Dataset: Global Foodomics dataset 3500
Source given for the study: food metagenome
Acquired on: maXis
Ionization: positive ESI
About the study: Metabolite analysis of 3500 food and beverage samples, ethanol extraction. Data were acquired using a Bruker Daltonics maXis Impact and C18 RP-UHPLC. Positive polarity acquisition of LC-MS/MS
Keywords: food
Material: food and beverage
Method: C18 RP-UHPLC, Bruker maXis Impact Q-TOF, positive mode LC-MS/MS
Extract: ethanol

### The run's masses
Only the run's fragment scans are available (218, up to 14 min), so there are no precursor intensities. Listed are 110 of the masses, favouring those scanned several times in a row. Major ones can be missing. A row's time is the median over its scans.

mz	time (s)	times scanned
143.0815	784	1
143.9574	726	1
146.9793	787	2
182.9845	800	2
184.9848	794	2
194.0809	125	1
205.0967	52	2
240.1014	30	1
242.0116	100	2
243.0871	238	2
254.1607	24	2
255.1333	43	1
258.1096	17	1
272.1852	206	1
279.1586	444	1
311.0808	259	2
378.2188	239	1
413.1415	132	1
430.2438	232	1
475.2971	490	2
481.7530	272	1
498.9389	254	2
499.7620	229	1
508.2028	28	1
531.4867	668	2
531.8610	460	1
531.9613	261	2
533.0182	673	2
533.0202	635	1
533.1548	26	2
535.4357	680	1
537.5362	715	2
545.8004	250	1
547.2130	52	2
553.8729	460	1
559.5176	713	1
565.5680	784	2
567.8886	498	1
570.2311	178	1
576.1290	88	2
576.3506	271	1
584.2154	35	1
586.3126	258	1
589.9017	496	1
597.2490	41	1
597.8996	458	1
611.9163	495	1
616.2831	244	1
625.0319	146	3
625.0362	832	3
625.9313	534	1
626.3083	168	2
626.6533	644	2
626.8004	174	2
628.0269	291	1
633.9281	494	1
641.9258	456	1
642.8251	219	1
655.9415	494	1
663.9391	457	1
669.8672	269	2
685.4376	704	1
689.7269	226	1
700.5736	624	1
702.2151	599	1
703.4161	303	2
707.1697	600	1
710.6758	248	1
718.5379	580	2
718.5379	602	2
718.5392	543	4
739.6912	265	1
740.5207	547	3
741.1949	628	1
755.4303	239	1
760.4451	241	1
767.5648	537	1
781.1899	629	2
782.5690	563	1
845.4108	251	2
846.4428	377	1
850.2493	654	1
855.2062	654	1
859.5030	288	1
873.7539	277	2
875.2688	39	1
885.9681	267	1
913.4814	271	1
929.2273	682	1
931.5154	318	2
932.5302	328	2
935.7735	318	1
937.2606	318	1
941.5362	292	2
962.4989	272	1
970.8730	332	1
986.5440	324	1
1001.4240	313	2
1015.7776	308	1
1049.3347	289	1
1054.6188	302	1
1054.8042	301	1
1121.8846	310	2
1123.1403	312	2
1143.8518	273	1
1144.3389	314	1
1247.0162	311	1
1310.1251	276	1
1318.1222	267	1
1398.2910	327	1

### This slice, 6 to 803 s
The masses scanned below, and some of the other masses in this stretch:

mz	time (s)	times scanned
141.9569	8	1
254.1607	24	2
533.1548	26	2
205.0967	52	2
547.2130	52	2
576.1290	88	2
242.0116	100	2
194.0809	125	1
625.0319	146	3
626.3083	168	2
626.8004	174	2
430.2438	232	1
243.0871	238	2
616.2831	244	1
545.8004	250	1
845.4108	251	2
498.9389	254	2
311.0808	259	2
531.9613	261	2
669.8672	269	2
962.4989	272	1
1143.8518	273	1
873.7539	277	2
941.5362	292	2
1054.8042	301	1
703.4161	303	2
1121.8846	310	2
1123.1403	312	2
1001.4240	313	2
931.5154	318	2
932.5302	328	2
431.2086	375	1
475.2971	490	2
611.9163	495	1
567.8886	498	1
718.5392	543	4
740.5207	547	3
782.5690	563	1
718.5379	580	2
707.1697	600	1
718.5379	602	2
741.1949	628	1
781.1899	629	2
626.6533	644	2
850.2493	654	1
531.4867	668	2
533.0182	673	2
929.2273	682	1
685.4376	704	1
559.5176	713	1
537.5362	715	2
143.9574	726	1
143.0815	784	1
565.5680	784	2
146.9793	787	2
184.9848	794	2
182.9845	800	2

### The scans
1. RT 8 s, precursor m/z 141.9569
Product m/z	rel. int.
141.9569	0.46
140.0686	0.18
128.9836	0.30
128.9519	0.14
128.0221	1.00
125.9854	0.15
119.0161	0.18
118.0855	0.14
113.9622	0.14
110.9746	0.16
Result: Precursor loses CO to 113.9622.

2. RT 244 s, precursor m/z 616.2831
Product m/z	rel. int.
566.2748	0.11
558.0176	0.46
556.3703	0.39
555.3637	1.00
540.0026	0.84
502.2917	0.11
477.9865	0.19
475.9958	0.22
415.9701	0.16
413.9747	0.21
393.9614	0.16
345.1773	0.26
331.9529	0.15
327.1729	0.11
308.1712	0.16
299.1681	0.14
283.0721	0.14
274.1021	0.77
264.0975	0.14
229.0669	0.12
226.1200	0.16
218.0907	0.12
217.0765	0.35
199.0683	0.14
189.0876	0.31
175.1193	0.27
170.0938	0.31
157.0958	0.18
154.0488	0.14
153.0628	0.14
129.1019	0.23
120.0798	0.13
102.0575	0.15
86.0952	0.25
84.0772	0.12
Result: Fragments with one fitting formula: 129.1019 C6H13N2O+, 120.0798 C8H10N+, 86.0952 C5H12N+.

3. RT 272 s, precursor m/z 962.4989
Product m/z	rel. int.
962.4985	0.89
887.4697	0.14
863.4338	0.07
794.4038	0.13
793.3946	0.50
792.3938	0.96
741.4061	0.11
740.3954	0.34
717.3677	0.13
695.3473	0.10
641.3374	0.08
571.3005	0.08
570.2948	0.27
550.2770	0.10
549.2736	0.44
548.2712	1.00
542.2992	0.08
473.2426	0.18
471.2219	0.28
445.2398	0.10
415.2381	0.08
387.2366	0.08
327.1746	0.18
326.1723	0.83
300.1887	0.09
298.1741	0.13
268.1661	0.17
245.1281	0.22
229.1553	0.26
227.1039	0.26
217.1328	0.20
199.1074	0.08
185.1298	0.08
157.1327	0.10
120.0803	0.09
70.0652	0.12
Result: Likely formula C48H67N9O12 ([M+H]+, ion C48H68N9O12+). (p = 0.84). Class: Carboxylic acids and derivatives.
Chance of each structure for C48H67N9O12 [M+H]+: CC(NC(=O)C(N)C(C)C)C(=O)N1CCCC1C(=O)NC(Cc1ccccc1)C(=O)N1CCCC1C(=O)NC(CCC(=O)O)C(=O)NC(C(=O)NC(Cc1ccccc1)C(=O)NCC(=O)O)C(C)C (in silico): 0.14; other: 0.86
Peak assignments: m/z 70.0652 C4H8N+; m/z 120.0803 C8H10N+; m/z 157.1327 C8H17N2O+; m/z 199.1074 C9H15N2O3+; m/z 217.1328 C13H17N2O+; m/z 229.1553 C14H19N3+•; m/z 245.1281 C14H17N2O2+; m/z 793.3946 C42H57N4O11+; m/z 962.4985 C48H68N9O12+ (precursor)

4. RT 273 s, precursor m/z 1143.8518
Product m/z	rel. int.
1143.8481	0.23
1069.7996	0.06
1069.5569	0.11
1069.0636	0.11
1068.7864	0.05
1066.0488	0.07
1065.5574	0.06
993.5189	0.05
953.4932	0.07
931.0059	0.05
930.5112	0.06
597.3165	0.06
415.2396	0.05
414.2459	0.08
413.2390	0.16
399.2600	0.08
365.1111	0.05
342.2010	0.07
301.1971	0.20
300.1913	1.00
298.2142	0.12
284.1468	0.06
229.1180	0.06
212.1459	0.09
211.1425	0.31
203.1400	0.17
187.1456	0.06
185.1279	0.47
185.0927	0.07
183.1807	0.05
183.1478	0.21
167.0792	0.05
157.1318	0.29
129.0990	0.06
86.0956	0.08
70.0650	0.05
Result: Fragments with one fitting formula: 86.0956 C5H12N+, 70.0650 C4H8N+.

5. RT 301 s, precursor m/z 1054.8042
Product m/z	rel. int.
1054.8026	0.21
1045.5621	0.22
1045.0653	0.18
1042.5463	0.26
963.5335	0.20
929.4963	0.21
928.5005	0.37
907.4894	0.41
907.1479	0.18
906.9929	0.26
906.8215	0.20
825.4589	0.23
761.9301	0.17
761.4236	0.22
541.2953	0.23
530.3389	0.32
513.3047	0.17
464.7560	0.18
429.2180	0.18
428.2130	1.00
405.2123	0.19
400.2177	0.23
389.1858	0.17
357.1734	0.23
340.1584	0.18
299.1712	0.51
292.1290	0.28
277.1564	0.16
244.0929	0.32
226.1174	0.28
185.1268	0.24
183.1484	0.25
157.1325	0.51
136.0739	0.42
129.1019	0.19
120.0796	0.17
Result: Fragments with one fitting formula: 129.1019 C6H13N2O+, 120.0796 C8H10N+.

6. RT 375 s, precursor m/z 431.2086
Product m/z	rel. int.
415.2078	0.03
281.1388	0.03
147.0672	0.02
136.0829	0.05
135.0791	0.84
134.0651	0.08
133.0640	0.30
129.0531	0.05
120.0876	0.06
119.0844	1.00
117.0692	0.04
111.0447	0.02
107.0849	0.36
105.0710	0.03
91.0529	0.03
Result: Ion formula probably C24H31O7+. (p = 0.63).
Peak assignments: m/z 107.0849 C8H11+; m/z 117.0692 C9H9+; m/z 119.0844 C9H11+; m/z 129.0531 C6H9O3+; m/z 133.0640 C9H9O+; m/z 135.0791 C9H11O+

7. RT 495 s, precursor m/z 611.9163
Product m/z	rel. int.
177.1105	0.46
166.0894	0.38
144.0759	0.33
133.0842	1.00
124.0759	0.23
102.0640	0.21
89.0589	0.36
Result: Fragments with one fitting formula: 124.0759 C7H10NO+, 89.0589 C4H9O2+.

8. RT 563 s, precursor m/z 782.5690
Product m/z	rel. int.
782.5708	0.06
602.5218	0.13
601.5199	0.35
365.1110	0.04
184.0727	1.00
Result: Likely formula C44H80NO8P ([M+H]+, ion C44H81NO8P+). (p = 0.91). Class: Glycerophospholipids.
Peak assignments: m/z 184.0727 C5H15NO4P+; m/z 601.5199 C42H67NO+•; m/z 782.5708 C44H81NO8P+ (precursor)

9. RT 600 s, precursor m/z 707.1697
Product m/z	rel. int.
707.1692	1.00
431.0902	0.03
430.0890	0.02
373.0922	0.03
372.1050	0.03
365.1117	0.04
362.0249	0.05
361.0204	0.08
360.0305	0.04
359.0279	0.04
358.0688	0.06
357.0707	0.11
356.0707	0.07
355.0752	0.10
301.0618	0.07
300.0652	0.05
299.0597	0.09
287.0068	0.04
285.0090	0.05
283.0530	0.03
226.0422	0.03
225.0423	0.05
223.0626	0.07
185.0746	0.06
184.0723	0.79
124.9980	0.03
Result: Likely siloxane background ion. A better scan would help confirm this. (p = 0.93)

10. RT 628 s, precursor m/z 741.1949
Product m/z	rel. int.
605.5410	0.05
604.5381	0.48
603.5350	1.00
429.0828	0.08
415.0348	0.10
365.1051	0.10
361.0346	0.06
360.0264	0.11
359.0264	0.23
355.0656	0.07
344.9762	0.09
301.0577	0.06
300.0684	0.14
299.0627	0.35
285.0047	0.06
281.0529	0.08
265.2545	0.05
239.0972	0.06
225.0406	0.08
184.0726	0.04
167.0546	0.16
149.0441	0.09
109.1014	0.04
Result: Likely siloxane background ion. A better scan would help confirm this. (p = 0.93)

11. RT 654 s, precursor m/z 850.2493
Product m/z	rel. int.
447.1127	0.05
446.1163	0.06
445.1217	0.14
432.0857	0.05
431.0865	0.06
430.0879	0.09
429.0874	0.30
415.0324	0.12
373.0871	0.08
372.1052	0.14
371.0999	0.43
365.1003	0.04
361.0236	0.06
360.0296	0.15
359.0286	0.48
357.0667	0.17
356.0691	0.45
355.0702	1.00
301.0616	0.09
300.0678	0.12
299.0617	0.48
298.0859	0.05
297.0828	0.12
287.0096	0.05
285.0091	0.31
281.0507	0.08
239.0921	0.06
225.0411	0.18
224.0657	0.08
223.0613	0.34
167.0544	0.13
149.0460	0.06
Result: Likely siloxane background ion. (p = 0.95)

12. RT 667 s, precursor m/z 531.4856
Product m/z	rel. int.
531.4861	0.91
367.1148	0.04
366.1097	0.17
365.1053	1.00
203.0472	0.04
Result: The ion is C32H64N2NaO2+. This ion alone may not settle the call. Much of the strong signal is not assigned to this ion.

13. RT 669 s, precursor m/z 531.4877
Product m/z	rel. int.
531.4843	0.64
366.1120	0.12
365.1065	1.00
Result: The ion is C32H64N2NaO2+. This ion alone may not settle the call. Much of the strong signal is not assigned to this ion.

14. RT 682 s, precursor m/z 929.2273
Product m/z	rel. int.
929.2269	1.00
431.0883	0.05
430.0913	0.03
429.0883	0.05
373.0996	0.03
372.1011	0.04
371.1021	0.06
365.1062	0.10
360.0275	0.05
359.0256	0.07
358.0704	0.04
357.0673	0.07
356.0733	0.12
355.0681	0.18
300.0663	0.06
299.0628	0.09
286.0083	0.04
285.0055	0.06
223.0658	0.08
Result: Likely siloxane background ion. (p = 0.95)

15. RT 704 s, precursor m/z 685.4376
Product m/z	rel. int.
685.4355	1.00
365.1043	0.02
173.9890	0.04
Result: Ion formula probably C42H63NaO4P+. This ion alone may not settle the call.

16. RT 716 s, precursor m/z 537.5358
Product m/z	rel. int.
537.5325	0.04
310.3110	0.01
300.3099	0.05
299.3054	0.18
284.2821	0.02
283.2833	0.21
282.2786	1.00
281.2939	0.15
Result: [M+H]+ of C34H68N2O2; a weak lead is N-[2-(hexadecanoylamino)ethyl]hexadecanamide, CCCCCCCCCCCCCCCC(=O)NCCNC(=O)CCCCCCCCCCCCCCC or something close to it. (p = 0.68). Class: Fatty Acyls.
Peak assignments: m/z 281.2939 C18H37N2+; m/z 282.2786 C18H36NO+; m/z 299.3054 C18H39N2O+; m/z 537.5325 C34H69N2O2+ (precursor)

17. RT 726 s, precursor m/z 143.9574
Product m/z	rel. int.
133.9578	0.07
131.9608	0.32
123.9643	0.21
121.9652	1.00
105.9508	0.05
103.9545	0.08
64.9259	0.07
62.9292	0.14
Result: Likely inorganic or metal-containing ion. (p = 0.80)

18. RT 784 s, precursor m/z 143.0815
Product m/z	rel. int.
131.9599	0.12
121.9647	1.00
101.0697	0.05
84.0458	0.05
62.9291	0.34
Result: Ion formula probably C6H11N2O2+. Much of the strong signal is not assigned to this ion.

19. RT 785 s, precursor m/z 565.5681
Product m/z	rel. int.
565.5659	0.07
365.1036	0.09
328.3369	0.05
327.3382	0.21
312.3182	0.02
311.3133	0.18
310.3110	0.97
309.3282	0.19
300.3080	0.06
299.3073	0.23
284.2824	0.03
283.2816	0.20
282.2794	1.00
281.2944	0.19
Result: Ion formula probably C36H73N2O2+. This spectrum alone may not be enough to confirm it.

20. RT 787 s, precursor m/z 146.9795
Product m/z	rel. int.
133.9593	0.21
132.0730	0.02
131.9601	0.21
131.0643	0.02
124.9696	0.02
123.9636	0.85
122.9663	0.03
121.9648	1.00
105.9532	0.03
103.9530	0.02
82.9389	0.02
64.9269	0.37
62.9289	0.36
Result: Likely inorganic or metal-containing ion. (p = 0.80)

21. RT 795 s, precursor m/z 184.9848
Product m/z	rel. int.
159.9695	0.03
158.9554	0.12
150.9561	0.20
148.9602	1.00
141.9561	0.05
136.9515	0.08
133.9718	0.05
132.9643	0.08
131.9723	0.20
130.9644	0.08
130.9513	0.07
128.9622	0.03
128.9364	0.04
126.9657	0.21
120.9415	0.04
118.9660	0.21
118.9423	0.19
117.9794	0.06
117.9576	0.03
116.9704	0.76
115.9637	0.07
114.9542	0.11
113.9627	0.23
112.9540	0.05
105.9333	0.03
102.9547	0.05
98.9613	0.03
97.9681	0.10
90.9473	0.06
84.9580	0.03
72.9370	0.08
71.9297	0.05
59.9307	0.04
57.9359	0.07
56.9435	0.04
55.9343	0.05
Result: Likely inorganic or metal-containing ion. (p = 0.80)

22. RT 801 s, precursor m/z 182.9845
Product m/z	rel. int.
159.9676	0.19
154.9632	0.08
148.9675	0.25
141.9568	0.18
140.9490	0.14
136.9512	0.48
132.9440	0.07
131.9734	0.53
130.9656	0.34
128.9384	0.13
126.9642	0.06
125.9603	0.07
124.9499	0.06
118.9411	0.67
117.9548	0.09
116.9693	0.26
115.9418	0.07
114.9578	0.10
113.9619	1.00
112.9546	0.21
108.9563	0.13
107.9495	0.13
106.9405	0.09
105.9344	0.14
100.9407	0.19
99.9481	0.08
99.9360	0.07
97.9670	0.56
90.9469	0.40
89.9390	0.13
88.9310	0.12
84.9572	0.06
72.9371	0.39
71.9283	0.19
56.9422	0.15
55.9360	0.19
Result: Likely inorganic or metal-containing ion. (p = 0.80)

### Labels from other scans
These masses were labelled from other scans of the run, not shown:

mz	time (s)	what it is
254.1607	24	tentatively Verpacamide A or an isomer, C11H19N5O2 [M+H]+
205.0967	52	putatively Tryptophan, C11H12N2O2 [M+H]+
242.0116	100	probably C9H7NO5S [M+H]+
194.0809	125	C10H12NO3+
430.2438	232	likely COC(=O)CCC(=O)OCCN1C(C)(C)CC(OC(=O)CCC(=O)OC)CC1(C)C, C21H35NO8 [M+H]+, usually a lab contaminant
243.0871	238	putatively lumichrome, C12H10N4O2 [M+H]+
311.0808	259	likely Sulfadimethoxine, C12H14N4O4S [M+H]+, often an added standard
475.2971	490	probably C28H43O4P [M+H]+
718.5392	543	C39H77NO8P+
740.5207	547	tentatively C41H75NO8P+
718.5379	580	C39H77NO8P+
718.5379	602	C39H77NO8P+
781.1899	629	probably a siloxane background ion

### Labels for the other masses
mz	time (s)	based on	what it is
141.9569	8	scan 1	not assigned
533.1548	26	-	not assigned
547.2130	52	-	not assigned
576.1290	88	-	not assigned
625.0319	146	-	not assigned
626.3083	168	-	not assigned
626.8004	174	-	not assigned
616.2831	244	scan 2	not assigned
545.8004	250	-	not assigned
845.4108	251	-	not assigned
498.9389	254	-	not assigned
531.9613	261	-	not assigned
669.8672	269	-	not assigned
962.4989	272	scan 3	probably C48H67N9O12 [M+H]+
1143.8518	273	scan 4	not assigned
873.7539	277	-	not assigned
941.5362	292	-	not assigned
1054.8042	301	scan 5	not assigned
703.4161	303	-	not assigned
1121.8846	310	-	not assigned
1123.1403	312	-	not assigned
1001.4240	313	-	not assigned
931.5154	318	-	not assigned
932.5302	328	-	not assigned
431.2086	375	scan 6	tentatively C24H31O7+
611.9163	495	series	likely a PEG-type polymer or detergent, in a series with steps of C2H4O
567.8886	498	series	likely a PEG-type polymer or detergent, in a series with steps of C2H4O
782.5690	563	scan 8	probably C44H80NO8P [M+H]+
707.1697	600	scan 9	probably a siloxane background ion
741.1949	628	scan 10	probably a siloxane background ion
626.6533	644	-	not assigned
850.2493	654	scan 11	probably a siloxane background ion
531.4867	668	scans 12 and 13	probably C32H64N2NaO2+ (the spectrum may be mixed)
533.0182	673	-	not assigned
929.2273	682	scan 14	probably a siloxane background ion
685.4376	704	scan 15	tentatively C42H63NaO4P+
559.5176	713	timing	probably [M+Na]+ of the molecule that gives 537.5362 (tentatively N-[2-(hexadecanoylamino)ethyl]hexadecanamide or an isomer), usually a lab contaminant
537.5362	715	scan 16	tentatively N-[2-(hexadecanoylamino)ethyl]hexadecanamide or an isomer, C34H68N2O2 [M+H]+, usually a lab contaminant
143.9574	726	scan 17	probably an inorganic or metal-containing ion
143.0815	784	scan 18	tentatively C6H11N2O2+ (the spectrum may be mixed)
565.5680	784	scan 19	tentatively C36H73N2O2+
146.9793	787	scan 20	probably an inorganic or metal-containing ion
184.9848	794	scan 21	probably an inorganic or metal-containing ion
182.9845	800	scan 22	probably an inorganic or metal-containing ion

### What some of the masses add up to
- At 715 s, 2 masses probably come from one molecule, tentatively N-[2-(hexadecanoylamino)ethyl]hexadecanamide or an isomer (C34H68N2O2), usually a lab contaminant: 537.5362 [M+H]+ and 559.5176 [M+Na]+.